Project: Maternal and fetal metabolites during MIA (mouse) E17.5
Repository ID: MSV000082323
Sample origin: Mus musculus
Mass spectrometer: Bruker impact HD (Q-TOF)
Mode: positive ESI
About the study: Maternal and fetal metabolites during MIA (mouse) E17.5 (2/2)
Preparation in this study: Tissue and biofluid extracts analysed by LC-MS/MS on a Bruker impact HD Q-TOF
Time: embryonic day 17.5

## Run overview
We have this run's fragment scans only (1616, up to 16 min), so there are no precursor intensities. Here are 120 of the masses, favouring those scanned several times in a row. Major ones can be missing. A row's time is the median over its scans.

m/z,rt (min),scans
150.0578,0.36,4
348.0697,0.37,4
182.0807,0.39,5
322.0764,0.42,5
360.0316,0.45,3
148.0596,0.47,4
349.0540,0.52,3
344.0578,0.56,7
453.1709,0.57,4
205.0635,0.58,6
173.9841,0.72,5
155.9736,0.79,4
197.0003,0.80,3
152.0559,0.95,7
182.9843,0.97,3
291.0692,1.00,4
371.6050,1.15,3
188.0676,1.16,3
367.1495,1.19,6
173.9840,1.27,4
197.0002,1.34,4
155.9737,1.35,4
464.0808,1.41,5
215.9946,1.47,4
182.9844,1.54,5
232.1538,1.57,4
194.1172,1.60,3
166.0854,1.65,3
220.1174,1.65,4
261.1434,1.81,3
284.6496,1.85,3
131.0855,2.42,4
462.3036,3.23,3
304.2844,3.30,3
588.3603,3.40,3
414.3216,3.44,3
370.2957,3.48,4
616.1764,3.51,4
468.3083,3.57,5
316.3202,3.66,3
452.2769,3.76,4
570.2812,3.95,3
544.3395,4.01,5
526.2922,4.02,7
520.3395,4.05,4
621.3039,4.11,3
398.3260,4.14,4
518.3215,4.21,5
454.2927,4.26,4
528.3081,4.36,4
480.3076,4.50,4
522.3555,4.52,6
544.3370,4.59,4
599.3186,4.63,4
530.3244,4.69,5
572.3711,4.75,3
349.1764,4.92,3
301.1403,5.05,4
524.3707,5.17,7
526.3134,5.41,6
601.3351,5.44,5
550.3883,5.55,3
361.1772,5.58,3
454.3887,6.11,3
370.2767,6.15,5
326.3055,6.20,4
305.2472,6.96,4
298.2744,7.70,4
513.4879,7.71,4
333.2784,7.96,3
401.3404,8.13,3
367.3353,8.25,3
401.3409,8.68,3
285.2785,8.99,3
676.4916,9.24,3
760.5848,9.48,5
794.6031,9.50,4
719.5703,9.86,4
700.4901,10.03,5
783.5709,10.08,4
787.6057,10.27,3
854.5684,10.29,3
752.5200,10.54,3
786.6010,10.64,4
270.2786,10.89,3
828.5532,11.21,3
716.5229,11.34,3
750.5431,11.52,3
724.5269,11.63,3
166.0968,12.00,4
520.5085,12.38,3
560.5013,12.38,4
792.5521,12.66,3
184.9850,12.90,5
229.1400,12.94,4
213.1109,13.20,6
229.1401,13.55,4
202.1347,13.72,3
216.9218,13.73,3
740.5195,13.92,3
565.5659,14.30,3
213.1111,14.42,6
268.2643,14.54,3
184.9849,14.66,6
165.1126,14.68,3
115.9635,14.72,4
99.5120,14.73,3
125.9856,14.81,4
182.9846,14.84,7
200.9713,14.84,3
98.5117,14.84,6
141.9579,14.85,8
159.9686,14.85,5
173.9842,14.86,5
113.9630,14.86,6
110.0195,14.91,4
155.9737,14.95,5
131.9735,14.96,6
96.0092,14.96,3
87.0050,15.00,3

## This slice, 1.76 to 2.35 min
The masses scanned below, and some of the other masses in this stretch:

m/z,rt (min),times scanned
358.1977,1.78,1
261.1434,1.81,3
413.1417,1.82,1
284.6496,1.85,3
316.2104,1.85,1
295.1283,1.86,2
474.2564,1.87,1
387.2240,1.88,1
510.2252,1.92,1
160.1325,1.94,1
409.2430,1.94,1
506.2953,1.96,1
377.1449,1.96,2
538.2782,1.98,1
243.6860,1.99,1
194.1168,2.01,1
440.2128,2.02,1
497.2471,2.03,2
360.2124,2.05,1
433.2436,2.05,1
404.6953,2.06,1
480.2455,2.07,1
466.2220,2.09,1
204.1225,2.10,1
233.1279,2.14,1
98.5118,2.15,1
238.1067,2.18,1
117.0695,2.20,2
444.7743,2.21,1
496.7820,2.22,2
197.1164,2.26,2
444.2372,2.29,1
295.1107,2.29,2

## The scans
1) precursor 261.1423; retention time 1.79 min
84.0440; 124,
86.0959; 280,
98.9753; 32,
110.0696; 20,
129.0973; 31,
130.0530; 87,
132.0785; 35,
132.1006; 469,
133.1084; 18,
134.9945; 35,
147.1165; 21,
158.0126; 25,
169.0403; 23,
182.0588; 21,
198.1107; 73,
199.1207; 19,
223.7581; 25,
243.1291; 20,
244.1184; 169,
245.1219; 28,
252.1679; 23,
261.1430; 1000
Mass differences fit C5H7NO3 to 132.1006. Fragments with one fitting formula: 86.0959 C5H12N+, 84.0440 C4H6NO+. Commonly read as 86.0959 (leucine or isoleucine immonium), 84.0440 (glutamate or glutamine fragment), though other structures fit. No formula scored well. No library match.

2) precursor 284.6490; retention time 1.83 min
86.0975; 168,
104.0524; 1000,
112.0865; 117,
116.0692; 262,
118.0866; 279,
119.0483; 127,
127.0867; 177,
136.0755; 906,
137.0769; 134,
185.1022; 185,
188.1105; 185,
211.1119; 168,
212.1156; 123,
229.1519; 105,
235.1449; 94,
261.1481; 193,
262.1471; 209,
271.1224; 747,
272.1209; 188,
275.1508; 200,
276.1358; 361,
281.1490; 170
No formula scored well. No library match.

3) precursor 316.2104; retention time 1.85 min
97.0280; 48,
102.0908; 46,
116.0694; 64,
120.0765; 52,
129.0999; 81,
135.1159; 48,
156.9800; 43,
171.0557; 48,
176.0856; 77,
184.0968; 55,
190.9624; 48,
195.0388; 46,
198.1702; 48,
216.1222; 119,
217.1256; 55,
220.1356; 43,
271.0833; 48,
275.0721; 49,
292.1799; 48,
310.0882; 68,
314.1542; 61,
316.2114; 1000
Ion formula probably C16H30NO5+. This scan alone may not settle the call.

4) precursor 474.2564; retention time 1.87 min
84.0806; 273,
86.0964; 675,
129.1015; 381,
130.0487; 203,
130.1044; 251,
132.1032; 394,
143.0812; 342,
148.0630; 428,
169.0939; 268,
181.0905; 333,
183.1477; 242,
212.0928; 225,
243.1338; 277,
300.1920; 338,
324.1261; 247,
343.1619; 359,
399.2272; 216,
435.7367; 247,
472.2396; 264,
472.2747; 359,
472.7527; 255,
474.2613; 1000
Fragments with one fitting formula: 143.0812 C6H11N2O2+, 130.0487 C5H8NO3+, 86.0964 C5H12N+, 84.0806 C5H10N+. Commonly read as 86.0964 (leucine or isoleucine immonium), 84.0806 (lysine or pipecolate immonium), though other structures fit. No formula scored well. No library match.

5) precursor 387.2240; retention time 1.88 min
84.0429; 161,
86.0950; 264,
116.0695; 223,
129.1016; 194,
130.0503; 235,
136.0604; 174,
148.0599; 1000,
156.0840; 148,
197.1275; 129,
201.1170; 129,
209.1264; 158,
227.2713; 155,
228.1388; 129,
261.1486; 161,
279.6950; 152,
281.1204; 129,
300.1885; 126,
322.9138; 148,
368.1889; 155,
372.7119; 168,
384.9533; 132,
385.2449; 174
Fragments with one fitting formula: 129.1016 C6H13N2O+, 116.0695 C5H10NO2+. No formula scored well. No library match.

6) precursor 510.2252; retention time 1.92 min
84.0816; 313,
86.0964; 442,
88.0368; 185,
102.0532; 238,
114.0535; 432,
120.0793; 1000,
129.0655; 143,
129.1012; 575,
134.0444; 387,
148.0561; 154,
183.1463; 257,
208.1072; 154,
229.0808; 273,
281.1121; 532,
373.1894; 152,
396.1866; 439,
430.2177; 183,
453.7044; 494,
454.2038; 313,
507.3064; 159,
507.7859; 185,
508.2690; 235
Fragments with one fitting formula: 129.0655 C5H9N2O2+, 86.0964 C5H12N+. Commonly read as 86.0964 (leucine or isoleucine immonium), though other structures fit. No formula scored well. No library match.

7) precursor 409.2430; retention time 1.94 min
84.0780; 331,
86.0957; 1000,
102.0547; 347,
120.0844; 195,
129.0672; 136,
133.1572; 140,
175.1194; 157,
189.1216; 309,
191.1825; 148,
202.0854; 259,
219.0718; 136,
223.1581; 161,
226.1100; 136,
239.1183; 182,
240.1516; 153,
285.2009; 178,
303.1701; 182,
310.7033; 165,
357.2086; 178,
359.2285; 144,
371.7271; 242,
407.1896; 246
Ion formula probably C20H33N4O5+. The call may need more than this one scan.

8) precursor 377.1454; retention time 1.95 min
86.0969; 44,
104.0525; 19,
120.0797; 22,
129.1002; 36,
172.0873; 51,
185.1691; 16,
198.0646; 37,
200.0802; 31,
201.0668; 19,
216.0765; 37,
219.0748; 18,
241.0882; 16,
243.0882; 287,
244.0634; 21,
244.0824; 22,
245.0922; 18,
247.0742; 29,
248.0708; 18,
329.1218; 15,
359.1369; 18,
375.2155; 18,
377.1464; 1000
Likely Riboflavin, Cc1cc2nc3c(=O)[nH]c(=O)nc-3n(CC(O)C(O)C(O)CO)c2cc1C (C17H20N4O6, [M+H]+). Confidence 0.80.
Ranked candidates for C17H20N4O6 [M+H]+:
- Riboflavin, Cc1cc2nc3c(=O)[nH]c(=O)nc-3n(CC(O)C(O)C(O)CO)c2cc1C 0.80
- Cc1ccc2c(nc3c(=O)[nH]c(=O)nc-3n2CC(O)C(O)C(O)CO)c1C 0.07
- Cc1cc2nc3[nH]c(=O)n(CC(O)C(O)C(O)CO)c(=O)c3nc2cc1C 0.03
- other 0.10
Assigned peaks:
- 86.0969 C5H12N+
- 120.0797 C8H10N+
- 198.0646 C11H8N3O+
- 200.0802 C11H10N3O+
- 216.0765 C11H10N3O2+
- 219.0748 C11H11N2O3+
- 243.0882 C14H13NO3+•
- 245.0922 C13H13N2O3+
- 247.0742 C15H9N3O+•
- 248.0708 C16H10NO2+
- 329.1218 C16H17N4O4+ (CH4O2 lost)
- 377.1464 C17H21N4O6+ precursor

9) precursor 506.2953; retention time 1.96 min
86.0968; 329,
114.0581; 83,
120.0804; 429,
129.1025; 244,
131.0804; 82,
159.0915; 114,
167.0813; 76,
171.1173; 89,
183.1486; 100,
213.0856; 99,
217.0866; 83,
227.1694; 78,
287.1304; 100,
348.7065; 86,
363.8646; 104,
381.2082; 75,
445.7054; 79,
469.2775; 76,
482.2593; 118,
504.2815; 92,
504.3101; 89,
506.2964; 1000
Fragments with one fitting formula: 167.0813 C8H11N2O2+, 159.0915 C10H11N2+, 131.0804 C5H11N2O2+, 129.1025 C6H13N2O+, 120.0804 C8H10N+, 86.0968 C5H12N+. Commonly read as 159.0915 (tryptophan immonium), 120.0804 (phenylalanine immonium), 86.0968 (leucine or isoleucine immonium), though other structures fit. No formula scored well. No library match.

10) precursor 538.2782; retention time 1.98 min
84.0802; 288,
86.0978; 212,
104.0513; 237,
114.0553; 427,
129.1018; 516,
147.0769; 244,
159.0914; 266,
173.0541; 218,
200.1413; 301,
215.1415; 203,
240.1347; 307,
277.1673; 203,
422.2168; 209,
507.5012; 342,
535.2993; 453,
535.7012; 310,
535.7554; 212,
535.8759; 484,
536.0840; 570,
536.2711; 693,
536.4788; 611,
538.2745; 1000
Fragments with one fitting formula: 159.0914 C10H11N2+, 129.1018 C6H13N2O+, 84.0802 C5H10N+. Commonly read as 159.0914 (tryptophan immonium), 84.0802 (lysine or pipecolate immonium), though other structures fit. No formula scored well. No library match.

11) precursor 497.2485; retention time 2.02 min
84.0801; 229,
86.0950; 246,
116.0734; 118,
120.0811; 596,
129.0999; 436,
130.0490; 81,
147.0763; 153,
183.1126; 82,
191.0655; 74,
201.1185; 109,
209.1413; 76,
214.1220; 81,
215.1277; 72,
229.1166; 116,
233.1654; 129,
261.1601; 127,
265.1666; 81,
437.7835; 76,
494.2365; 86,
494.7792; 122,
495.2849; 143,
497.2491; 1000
Fragments with one fitting formula: 147.0763 C5H11N2O3+, 130.0490 C5H8NO3+, 120.0811 C8H10N+, 84.0801 C5H10N+. Commonly read as 120.0811 (phenylalanine immonium), 84.0801 (lysine or pipecolate immonium), though other structures fit. No formula scored well. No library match.

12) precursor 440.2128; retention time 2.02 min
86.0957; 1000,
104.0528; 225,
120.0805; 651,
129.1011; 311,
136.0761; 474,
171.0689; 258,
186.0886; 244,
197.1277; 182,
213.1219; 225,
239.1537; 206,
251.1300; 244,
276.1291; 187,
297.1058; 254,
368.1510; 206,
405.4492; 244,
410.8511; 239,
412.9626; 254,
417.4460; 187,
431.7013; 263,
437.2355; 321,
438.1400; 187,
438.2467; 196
Fragments with one fitting formula: 120.0805 C8H10N+, 86.0957 C5H12N+. Commonly read as 120.0805 (phenylalanine immonium), 86.0957 (leucine or isoleucine immonium), though other structures fit. No formula scored well. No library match.

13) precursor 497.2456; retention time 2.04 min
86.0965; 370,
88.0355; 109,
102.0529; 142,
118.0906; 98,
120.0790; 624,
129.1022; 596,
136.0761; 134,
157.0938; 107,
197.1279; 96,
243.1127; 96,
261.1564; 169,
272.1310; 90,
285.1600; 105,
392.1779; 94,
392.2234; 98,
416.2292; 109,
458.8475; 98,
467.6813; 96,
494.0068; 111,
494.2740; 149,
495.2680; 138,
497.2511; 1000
Fragments with one fitting formula: 129.1022 C6H13N2O+, 86.0965 C5H12N+. Commonly read as 86.0965 (leucine or isoleucine immonium), though other structures fit. No formula scored well. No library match.

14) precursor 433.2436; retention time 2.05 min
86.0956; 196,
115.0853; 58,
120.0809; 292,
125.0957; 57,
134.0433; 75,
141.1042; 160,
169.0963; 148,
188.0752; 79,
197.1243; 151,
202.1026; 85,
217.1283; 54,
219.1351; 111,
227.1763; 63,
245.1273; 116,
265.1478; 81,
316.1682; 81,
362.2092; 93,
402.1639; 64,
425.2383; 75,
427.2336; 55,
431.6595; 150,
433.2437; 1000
Ion formula probably C22H33N4O5+. Confidence 0.55.
Assigned peaks:
- 86.0956 C5H12N+
- 115.0853 C5H11N2O+
- 120.0809 C8H10N+
- 125.0957 C8H13O+
- 169.0963 C8H13N2O2+
- 197.1243 C5H17N4O4+
- 217.1283 C8H17N4O3+
- 219.1351 C12H17N3O+•
- 245.1273 C14H17N2O2+
- 316.1682 C20H20N4+•
- 362.2092 C22H26N4O+•
- 433.2437 C22H33N4O5+ precursor

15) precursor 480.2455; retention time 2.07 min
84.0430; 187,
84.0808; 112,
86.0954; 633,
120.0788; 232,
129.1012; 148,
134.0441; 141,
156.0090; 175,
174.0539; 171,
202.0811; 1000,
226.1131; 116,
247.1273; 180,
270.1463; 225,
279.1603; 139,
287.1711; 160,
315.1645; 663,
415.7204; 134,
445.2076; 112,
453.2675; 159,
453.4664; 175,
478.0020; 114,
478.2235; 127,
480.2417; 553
Mass differences fit H2O + NH3 to 445.2076. Fragments with one fitting formula: 86.0954 C5H12N+, 84.0808 C5H10N+. No formula scored well. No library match.

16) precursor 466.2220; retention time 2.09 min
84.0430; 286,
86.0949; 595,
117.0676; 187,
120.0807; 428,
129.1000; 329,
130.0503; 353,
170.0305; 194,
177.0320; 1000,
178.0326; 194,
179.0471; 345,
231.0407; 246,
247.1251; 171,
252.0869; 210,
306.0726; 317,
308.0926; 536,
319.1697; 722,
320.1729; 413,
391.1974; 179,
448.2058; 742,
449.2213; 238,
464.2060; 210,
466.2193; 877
Ion formula probably C19H36N3O8S+. This scan alone may not settle the call.

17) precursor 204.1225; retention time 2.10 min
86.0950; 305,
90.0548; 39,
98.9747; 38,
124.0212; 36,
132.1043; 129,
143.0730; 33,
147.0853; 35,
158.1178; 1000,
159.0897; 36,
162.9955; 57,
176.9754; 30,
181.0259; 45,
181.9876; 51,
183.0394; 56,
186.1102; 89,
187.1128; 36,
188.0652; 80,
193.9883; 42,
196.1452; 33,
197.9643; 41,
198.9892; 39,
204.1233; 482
The ion is C9H18NO4+. Confidence 0.90. Class: Carboxylic acids and derivatives. This scan alone may not settle the call.
Assigned peaks:
- 158.1178 C8H16NO2+ (CH2O2 lost)
- 204.1233 C9H18NO4+ precursor

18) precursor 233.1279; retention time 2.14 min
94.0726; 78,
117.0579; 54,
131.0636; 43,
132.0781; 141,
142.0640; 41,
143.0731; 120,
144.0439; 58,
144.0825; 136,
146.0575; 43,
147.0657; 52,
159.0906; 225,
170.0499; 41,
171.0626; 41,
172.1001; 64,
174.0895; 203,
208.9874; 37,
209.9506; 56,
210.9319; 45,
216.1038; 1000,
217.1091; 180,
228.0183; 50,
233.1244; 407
Ion formula probably C13H17N2O2+. The call may need more than this one scan.

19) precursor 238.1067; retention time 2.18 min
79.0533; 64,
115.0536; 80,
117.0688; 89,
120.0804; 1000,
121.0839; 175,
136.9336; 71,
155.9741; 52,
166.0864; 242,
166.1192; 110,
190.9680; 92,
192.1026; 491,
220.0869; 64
[M+H]+ of C12H15NO4; a weak lead is N-lactoyl-phenylalanine, CC(O)C(=O)NC(Cc1ccccc1)C(=O)O or something close to it. This scan alone may not settle the call. Confidence 0.59.
Ranked candidates for C12H15NO4 [M+H]+:
- N-lactoyl-phenylalanine, CC(O)C(=O)NC(Cc1ccccc1)C(=O)O 0.29
- 3-hydroxypropionyl phenylalanine, O=C(CCO)NC(Cc1ccccc1)C(=O)O 0.05
- other 0.66
Assigned peaks:
- 79.0533 C6H7+
- 115.0536 C9H7+
- 117.0688 C9H9+
- 120.0804 C8H10N+
- 166.0864 C9H12NO2+ (C3H4O2 lost)

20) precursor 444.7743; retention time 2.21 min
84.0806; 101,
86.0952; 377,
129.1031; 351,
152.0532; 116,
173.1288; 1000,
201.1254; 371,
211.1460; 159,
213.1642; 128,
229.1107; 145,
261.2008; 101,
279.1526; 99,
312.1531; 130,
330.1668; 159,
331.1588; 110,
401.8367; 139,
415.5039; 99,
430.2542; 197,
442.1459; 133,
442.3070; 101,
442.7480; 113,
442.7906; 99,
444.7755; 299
Fragments with one fitting formula: 84.0806 C5H10N+. No formula scored well. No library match.

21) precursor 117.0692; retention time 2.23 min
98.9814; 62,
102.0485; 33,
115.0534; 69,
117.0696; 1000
The ion is C9H9+. This scan alone may not settle the call.

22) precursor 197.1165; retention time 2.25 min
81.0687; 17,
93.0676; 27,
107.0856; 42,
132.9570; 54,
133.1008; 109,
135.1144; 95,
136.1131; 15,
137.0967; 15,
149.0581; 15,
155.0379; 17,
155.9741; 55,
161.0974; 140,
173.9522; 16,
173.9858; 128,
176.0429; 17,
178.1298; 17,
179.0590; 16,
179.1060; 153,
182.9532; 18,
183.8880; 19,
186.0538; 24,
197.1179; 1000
Ion formula probably C11H17O3+. This scan alone may not settle the call.

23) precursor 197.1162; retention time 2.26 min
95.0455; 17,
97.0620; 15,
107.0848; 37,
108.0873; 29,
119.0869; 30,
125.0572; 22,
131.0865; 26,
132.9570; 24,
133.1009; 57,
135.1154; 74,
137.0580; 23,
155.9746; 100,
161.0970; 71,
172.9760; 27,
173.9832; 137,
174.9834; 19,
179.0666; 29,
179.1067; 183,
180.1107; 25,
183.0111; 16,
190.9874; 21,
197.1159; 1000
Ion formula probably C11H17O3+.

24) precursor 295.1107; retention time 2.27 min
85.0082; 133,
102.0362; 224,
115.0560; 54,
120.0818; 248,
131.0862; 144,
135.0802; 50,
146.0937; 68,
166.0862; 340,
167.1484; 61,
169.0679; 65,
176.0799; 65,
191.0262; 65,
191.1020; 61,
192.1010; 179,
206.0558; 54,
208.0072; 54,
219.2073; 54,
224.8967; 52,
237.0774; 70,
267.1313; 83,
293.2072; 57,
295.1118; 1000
Fragments with one fitting formula: 166.0862 C9H12NO2+, 135.0802 C9H11O+. No formula scored well. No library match.

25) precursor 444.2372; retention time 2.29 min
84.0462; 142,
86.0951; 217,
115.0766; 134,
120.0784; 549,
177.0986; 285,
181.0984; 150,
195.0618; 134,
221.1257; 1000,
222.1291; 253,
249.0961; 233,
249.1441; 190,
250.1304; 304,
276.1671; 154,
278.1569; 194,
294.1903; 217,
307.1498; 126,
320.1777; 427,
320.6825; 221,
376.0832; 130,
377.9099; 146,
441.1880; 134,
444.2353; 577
No formula scored well. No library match.

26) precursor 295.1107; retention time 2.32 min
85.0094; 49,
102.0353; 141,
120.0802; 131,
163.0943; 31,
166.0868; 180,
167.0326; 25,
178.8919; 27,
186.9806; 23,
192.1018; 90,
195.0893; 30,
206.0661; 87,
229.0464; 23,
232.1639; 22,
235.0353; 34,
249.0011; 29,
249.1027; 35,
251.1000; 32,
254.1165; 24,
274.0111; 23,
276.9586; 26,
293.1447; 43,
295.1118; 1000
Fragments with one fitting formula: 120.0802 C8H10N+. Commonly read as 120.0802 (phenylalanine immonium), though other structures fit. No formula scored well. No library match.

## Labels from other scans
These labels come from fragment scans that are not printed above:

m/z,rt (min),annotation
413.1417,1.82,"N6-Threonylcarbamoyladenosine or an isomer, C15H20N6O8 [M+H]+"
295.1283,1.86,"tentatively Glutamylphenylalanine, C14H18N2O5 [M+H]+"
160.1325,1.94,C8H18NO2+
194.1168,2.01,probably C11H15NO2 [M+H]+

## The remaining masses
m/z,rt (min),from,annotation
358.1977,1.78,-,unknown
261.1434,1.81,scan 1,unknown
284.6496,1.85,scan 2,unknown
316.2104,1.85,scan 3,tentatively C16H30NO5+
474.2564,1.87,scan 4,unknown
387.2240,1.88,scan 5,unknown
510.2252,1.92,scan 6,unknown
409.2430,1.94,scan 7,tentatively C20H33N4O5+
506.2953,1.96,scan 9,unknown
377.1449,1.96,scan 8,"likely Riboflavin, C17H20N4O6 [M+H]+"
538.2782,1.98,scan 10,unknown
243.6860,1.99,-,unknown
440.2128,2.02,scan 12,unknown
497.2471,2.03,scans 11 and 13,unknown
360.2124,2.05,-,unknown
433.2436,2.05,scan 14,tentatively C22H33N4O5+
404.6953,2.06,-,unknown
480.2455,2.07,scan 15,unknown
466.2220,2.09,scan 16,tentatively C19H36N3O8S+
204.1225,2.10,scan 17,probably C9H18NO4+
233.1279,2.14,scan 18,tentatively C13H17N2O2+
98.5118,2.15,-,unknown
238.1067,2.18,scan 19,"tentatively N-lactoyl-phenylalanine or an isomer, C12H15NO4 [M+H]+"
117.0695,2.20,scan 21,probably C9H9+
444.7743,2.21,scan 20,unknown
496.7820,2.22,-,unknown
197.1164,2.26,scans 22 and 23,tentatively C11H17O3+
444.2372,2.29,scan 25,unknown
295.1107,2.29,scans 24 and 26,unknown